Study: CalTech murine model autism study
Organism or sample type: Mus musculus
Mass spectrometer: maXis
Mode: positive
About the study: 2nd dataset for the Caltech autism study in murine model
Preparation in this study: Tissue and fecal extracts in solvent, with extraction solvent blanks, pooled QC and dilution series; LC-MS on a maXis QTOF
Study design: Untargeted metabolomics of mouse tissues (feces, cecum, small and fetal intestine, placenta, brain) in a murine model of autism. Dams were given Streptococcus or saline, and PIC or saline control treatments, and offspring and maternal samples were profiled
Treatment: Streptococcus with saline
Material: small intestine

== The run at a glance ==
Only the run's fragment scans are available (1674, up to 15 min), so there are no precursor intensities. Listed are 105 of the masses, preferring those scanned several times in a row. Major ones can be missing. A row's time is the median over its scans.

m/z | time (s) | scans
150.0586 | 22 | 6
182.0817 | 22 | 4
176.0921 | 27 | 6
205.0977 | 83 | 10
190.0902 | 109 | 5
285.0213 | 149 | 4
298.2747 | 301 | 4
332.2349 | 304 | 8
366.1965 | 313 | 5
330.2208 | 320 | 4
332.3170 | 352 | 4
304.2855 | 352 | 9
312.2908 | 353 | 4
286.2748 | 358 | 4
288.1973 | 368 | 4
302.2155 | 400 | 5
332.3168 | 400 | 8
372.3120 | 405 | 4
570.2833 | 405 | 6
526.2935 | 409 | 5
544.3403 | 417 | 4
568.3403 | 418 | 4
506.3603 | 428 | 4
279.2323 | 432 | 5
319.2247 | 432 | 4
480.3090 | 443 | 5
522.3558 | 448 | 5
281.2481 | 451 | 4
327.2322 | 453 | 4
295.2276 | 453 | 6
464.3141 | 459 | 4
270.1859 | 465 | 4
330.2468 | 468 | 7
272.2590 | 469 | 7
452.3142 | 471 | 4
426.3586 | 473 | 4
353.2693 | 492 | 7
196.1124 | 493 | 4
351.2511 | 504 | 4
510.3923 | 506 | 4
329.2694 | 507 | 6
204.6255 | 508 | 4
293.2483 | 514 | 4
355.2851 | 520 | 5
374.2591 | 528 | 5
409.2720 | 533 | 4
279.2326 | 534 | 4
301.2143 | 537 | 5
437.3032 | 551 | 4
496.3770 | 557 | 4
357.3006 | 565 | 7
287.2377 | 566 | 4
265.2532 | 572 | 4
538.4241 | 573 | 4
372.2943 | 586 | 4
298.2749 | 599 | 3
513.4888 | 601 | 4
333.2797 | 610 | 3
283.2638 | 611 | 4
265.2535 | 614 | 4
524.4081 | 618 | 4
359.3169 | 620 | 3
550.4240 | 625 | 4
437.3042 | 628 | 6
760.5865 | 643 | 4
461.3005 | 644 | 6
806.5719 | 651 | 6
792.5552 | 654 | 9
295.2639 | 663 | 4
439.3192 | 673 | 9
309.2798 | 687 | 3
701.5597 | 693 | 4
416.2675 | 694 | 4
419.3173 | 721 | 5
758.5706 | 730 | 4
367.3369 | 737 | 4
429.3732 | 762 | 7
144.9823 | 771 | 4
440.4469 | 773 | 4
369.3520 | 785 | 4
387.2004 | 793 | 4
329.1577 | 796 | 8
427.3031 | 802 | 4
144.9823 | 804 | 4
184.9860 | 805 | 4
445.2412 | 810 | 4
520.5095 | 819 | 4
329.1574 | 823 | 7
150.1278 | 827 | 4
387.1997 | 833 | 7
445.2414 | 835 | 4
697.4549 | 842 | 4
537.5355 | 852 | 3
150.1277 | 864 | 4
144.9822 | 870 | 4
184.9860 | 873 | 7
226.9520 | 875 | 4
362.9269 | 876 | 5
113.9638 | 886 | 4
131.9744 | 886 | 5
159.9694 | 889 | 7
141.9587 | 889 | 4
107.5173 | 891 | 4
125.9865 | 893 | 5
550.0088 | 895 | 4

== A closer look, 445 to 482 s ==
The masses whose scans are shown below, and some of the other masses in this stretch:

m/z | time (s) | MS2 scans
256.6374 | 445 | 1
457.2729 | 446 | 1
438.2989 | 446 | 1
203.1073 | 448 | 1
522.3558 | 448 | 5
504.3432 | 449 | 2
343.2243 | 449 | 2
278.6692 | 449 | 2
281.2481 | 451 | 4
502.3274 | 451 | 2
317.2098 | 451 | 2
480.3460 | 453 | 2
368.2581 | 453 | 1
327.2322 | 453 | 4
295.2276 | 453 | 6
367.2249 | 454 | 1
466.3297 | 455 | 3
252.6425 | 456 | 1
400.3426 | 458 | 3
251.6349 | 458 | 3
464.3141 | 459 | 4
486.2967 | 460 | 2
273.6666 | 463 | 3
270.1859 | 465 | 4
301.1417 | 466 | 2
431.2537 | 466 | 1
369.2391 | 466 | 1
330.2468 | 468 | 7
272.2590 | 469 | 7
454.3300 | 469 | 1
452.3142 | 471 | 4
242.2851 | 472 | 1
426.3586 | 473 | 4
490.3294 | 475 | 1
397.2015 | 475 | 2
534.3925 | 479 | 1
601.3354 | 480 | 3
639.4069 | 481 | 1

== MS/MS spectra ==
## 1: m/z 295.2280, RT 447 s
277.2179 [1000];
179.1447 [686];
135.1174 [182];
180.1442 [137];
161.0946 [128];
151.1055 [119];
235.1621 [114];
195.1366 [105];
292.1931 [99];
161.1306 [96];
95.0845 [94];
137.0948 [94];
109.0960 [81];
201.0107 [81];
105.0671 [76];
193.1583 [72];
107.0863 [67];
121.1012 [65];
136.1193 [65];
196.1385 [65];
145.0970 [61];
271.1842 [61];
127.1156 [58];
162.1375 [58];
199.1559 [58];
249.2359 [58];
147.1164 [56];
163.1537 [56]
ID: Composition C18H31O3+; not identified further.

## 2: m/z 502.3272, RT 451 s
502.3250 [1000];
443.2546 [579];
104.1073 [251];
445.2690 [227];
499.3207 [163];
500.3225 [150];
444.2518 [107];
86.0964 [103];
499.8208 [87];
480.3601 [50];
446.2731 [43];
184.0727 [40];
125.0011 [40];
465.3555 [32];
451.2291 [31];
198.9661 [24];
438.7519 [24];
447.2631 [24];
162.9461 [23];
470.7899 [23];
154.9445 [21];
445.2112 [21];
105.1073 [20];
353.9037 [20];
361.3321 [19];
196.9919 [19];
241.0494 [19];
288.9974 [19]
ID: Likely the lipid LPC O-16:1 (C24H50NO6P, [M+Na]+). Confidence 0.74.
Assigned peaks: 86.0964 = C5H12N+ | 104.1073 = C5H14NO+ | 443.2546 = C21H41NaO6P+ | 445.2690 = C21H43NaO6P+ | 502.3250 = C24H50NNaO6P+ (precursor)

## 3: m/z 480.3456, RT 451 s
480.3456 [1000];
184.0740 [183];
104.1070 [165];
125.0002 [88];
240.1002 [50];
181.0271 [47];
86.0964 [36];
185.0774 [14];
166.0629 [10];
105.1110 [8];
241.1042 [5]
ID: Appears at about the same time as scan 2, and together they fit one molecule, C24H50NO6P, as [M+Na]+ there and [M+H]+ here. So this ion is probably C24H51NO6P+.
Assigned peaks: 86.0964 = C5H12N+ | 104.1070 = C5H14NO+ | 125.0002 = C2H6O4P+ | 166.0629 = C5H13NO3P+ | 184.0740 = C5H15NO4P+ | 240.1002 = C8H19NO5P+ | 480.3456 = C24H51NO6P+ (precursor)

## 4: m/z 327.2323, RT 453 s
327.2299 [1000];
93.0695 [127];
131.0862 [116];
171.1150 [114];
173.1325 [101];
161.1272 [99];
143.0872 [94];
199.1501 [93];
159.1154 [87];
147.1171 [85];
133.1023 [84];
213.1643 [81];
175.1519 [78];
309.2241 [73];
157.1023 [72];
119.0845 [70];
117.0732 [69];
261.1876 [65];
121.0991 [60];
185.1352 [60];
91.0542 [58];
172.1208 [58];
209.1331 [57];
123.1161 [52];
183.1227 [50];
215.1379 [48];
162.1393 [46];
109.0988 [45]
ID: Composition C22H31O2+; not identified further.

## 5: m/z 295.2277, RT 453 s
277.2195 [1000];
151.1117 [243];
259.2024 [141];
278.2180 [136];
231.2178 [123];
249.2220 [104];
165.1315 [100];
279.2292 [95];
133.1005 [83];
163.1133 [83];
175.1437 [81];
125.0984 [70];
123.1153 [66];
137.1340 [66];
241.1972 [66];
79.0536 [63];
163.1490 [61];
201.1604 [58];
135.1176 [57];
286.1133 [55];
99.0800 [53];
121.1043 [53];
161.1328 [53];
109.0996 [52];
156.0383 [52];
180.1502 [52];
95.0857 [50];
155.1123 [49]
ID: Composition C18H31O3+; not identified further.

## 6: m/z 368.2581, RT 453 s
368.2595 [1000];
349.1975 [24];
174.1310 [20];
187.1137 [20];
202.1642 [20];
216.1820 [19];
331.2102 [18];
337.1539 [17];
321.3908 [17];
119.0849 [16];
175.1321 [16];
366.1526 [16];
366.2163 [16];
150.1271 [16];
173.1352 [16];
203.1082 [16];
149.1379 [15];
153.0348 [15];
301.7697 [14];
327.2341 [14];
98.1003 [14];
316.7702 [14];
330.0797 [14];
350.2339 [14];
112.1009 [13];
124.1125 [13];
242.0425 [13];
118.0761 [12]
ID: Tentative composition C24H34NO2+. Another ion of the same compound would help confirm this.

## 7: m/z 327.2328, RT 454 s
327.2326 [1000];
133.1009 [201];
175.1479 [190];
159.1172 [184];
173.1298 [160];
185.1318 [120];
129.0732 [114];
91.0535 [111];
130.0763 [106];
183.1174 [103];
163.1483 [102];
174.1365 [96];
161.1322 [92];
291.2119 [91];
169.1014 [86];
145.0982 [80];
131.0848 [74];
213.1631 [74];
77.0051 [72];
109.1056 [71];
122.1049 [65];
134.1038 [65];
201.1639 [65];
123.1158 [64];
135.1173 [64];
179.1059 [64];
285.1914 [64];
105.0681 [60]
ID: Composition C22H31O2+; not identified further.

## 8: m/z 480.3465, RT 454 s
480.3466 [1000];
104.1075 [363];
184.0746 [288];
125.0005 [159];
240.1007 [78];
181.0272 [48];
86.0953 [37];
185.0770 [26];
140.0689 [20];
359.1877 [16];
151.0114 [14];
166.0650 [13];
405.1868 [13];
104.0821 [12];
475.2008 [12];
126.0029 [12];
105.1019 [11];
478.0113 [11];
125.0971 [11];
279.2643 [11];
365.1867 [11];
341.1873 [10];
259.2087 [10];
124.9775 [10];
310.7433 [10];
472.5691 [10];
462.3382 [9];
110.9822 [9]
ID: Comes out with scan 2, and the two masses fit one molecule, C24H50NO6P, as [M+Na]+ there and [M+H]+ here. That would make the ion C24H51NO6P+.
Assigned peaks: 104.1075 = C5H14NO+ | 125.0005 = C2H6O4P+ | 480.3466 = C24H51NO6P+ (precursor)

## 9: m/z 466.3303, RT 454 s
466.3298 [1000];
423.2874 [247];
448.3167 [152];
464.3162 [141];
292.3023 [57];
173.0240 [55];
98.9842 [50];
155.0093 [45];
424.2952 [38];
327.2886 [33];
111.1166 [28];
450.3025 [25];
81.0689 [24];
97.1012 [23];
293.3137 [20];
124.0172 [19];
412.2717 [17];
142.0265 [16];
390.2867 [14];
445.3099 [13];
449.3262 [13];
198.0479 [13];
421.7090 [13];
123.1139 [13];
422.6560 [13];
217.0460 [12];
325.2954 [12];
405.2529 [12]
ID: Likely the lipid LPE O-18:1 (C23H48NO6P, [M+H]+). Confidence 0.82.
Assigned peaks: 81.0689 = C6H9+ | 97.1012 = C7H13+ | 98.9842 = H4O4P+ | 111.1166 = C8H15+ | 142.0265 = C2H9NO4P+ | 327.2886 = C20H39O3+ | 423.2874 = C21H44O6P+ | 448.3167 = C23H47NO5P+ | 466.3298 = C23H49NO6P+ (precursor)

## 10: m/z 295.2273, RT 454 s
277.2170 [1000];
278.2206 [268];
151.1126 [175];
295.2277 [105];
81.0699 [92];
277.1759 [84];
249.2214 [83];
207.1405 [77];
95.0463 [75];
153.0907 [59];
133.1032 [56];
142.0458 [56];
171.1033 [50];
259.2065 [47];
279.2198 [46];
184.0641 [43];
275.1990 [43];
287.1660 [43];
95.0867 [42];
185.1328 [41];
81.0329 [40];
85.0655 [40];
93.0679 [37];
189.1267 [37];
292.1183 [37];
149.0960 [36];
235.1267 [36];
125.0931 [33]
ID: Composition C18H31O3+; not identified further. Confidence 1.00.
Assigned peaks: 81.0699 = C6H9+ | 151.1126 = C10H15O+ | 153.0907 = C9H13O2+ | 249.2214 = C17H29O+ | 259.2065 = C18H27O+ | 277.2170 = C18H29O2+ | 295.2277 = C18H31O3+ (precursor)

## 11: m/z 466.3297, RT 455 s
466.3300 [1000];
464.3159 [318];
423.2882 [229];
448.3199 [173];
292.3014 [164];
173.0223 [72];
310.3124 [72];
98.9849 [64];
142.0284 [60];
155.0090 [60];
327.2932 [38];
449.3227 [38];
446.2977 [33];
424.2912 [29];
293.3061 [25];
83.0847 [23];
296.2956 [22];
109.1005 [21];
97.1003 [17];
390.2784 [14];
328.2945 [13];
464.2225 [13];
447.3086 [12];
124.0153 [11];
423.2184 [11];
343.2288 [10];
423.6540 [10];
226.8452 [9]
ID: Composition C23H49NO6P+; not identified further. A better scan would help confirm this.

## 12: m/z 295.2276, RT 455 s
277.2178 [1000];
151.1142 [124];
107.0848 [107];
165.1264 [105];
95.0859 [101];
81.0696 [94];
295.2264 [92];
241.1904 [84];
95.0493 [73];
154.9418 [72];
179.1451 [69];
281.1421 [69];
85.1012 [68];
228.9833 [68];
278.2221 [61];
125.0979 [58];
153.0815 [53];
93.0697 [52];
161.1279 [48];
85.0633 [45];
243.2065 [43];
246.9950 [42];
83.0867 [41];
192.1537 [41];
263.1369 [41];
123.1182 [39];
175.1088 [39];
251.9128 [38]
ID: Composition C18H31O3+; not identified further.

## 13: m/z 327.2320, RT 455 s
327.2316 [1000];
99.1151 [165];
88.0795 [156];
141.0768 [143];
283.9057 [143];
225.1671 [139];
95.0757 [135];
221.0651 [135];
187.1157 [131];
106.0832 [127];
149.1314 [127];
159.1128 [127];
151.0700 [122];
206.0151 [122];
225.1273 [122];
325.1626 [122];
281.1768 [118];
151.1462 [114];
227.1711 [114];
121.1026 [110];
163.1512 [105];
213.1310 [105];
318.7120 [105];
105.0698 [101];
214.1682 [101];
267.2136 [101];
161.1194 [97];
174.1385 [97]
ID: Tentative composition C22H31O2+. Some main peaks are unassigned, so the spectrum may be mixed.

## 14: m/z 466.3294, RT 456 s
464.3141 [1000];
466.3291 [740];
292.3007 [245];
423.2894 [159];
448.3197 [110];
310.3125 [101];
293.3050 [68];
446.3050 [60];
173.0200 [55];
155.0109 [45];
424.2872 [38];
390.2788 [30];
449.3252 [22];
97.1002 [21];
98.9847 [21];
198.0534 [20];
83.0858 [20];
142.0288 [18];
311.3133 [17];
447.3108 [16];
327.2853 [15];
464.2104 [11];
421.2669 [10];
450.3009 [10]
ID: Composition C23H49NO6P+; not identified further.

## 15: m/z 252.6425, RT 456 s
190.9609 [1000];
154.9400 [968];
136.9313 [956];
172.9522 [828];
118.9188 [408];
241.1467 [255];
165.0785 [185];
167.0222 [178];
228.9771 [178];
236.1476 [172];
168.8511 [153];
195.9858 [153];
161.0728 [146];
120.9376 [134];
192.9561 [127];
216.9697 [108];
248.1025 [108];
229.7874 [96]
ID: Reads as inorganic or metal-containing ion. Confidence 0.65.

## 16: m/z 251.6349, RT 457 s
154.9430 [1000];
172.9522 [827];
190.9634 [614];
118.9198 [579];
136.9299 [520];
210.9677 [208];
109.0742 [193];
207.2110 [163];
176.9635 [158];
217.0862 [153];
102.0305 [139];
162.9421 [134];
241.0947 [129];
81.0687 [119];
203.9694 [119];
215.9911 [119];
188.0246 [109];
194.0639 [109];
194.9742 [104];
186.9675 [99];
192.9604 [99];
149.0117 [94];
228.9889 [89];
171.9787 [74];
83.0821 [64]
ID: Reads as inorganic or metal-containing ion. Confidence 0.80.

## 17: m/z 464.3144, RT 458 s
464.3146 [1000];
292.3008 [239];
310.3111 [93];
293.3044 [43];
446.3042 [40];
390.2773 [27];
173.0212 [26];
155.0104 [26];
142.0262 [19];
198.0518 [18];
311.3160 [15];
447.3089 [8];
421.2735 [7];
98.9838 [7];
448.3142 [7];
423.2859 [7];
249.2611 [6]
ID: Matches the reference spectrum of LPE O-18:2: C23H46NO6P, ion [M+H]+.
Assigned peaks: 155.0104 = C3H8O5P+ | 173.0212 = C3H10O6P+ | 198.0518 = C5H13NO5P+ | 292.3008 = C20H38N+ | 310.3111 = C20H40NO+ | 390.2773 = C20H41NO4P+ | 446.3042 = C23H45NO5P+ | 464.3146 = C23H47NO6P+ (precursor)

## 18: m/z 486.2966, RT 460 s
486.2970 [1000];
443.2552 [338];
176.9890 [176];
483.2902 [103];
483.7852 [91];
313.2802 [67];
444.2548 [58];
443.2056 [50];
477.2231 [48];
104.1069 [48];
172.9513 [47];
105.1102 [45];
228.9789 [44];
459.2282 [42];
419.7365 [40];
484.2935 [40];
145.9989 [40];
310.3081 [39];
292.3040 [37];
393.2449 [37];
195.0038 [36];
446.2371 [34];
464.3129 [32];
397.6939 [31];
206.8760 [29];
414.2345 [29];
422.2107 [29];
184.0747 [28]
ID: Comes out with scan 17, and together they fit one molecule, C23H46NO6P, as [M+H]+ there and [M+Na]+ here. So this ion is probably C23H46NNaO6P+.

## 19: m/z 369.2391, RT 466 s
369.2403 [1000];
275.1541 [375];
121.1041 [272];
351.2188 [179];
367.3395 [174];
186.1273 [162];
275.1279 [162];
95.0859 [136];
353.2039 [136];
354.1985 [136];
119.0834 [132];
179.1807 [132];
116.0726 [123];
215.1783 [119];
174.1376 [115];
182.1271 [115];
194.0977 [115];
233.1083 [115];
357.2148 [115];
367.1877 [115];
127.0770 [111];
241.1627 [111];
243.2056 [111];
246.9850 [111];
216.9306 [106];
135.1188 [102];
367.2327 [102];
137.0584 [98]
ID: Fragments with one fitting formula: 95.0859 C7H11+. Formula: undetermined. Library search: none.

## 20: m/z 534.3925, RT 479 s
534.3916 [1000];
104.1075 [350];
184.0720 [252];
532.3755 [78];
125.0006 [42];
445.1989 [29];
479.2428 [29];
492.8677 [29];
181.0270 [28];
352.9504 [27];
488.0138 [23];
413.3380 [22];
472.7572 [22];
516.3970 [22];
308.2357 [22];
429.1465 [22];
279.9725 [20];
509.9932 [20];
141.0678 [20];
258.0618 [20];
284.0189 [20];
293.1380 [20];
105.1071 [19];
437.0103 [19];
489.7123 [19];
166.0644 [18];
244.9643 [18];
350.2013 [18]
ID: Likely the lipid LPC O-20:2 (C28H56NO6P, [M+H]+). Confidence 0.74.
Assigned peaks: 104.1075 = C5H14NO+ | 125.0006 = C2H6O4P+ | 141.0678 = C4H14O3P+ | 166.0644 = C12H8N+ | 181.0270 = C5H10O5P+ | 308.2357 = C15H35NO3P+ | 534.3916 = C28H57NO6P+ (precursor)

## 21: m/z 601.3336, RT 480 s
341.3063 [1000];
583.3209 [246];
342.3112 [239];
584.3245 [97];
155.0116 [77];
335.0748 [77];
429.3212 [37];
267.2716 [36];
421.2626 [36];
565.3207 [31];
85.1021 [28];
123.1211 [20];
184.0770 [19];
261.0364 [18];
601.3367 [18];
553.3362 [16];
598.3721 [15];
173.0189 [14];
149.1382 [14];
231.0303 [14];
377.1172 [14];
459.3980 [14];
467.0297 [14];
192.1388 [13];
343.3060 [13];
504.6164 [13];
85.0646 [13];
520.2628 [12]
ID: Likely the lipid LPI 18:0 (C27H53O12P, [M+H]+). A better scan would help confirm this. Confidence 0.79.
Assigned peaks: 335.0748 = C9H20O11P+ | 341.3063 = C21H41O3+ | 601.3367 = C27H54O12P+ (precursor)

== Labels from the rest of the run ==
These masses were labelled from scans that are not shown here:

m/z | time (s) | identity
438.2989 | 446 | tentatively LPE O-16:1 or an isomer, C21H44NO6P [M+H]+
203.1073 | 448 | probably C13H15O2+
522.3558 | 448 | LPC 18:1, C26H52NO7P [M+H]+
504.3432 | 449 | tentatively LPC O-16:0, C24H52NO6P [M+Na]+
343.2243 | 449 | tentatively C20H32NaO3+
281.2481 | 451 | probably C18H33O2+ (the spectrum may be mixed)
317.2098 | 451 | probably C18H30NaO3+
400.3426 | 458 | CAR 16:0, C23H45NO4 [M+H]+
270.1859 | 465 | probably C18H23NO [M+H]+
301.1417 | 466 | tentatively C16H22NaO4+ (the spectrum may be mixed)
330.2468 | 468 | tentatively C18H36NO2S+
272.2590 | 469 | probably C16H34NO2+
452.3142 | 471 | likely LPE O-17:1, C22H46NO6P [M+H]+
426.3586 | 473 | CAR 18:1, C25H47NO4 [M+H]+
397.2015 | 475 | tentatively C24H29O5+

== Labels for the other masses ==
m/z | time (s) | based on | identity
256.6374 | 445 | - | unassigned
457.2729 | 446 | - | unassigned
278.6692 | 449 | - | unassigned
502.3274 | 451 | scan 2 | likely LPC O-16:1, C24H50NO6P [M+Na]+
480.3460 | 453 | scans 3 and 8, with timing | probably [M+H]+ of the molecule that gives 502.3274 (likely LPC O-16:1)
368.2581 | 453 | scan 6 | tentatively C24H34NO2+
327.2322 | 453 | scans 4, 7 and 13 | probably C22H31O2+
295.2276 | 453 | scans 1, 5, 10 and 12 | probably C18H31O3+
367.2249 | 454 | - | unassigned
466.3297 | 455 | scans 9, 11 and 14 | likely LPE O-18:1, C23H48NO6P [M+H]+
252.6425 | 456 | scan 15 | probably an inorganic or metal-containing ion
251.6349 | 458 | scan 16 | probably an inorganic or metal-containing ion
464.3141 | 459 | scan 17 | putatively LPE O-18:2, C23H46NO6P [M+H]+
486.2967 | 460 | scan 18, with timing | probably [M+Na]+ of the molecule that gives 464.3141 (putatively LPE O-18:2)
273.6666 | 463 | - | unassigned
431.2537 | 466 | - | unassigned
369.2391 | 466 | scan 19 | unassigned
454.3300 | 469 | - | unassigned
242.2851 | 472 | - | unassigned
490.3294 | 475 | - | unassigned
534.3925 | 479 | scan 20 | likely LPC O-20:2, C28H56NO6P [M+H]+
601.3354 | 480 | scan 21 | likely LPI 18:0, C27H53O12P [M+H]+
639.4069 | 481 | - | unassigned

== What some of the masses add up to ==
- At 451 s, 2 masses probably come from one molecule, likely LPC O-16:1 (C24H50NO6P): 502.3274 [M+Na]+ and 480.3460 [M+H]+.
- At 459 s, 2 masses probably come from one molecule, putatively LPE O-18:2 (C23H46NO6P): 464.3141 [M+H]+ and 486.2967 [M+Na]+.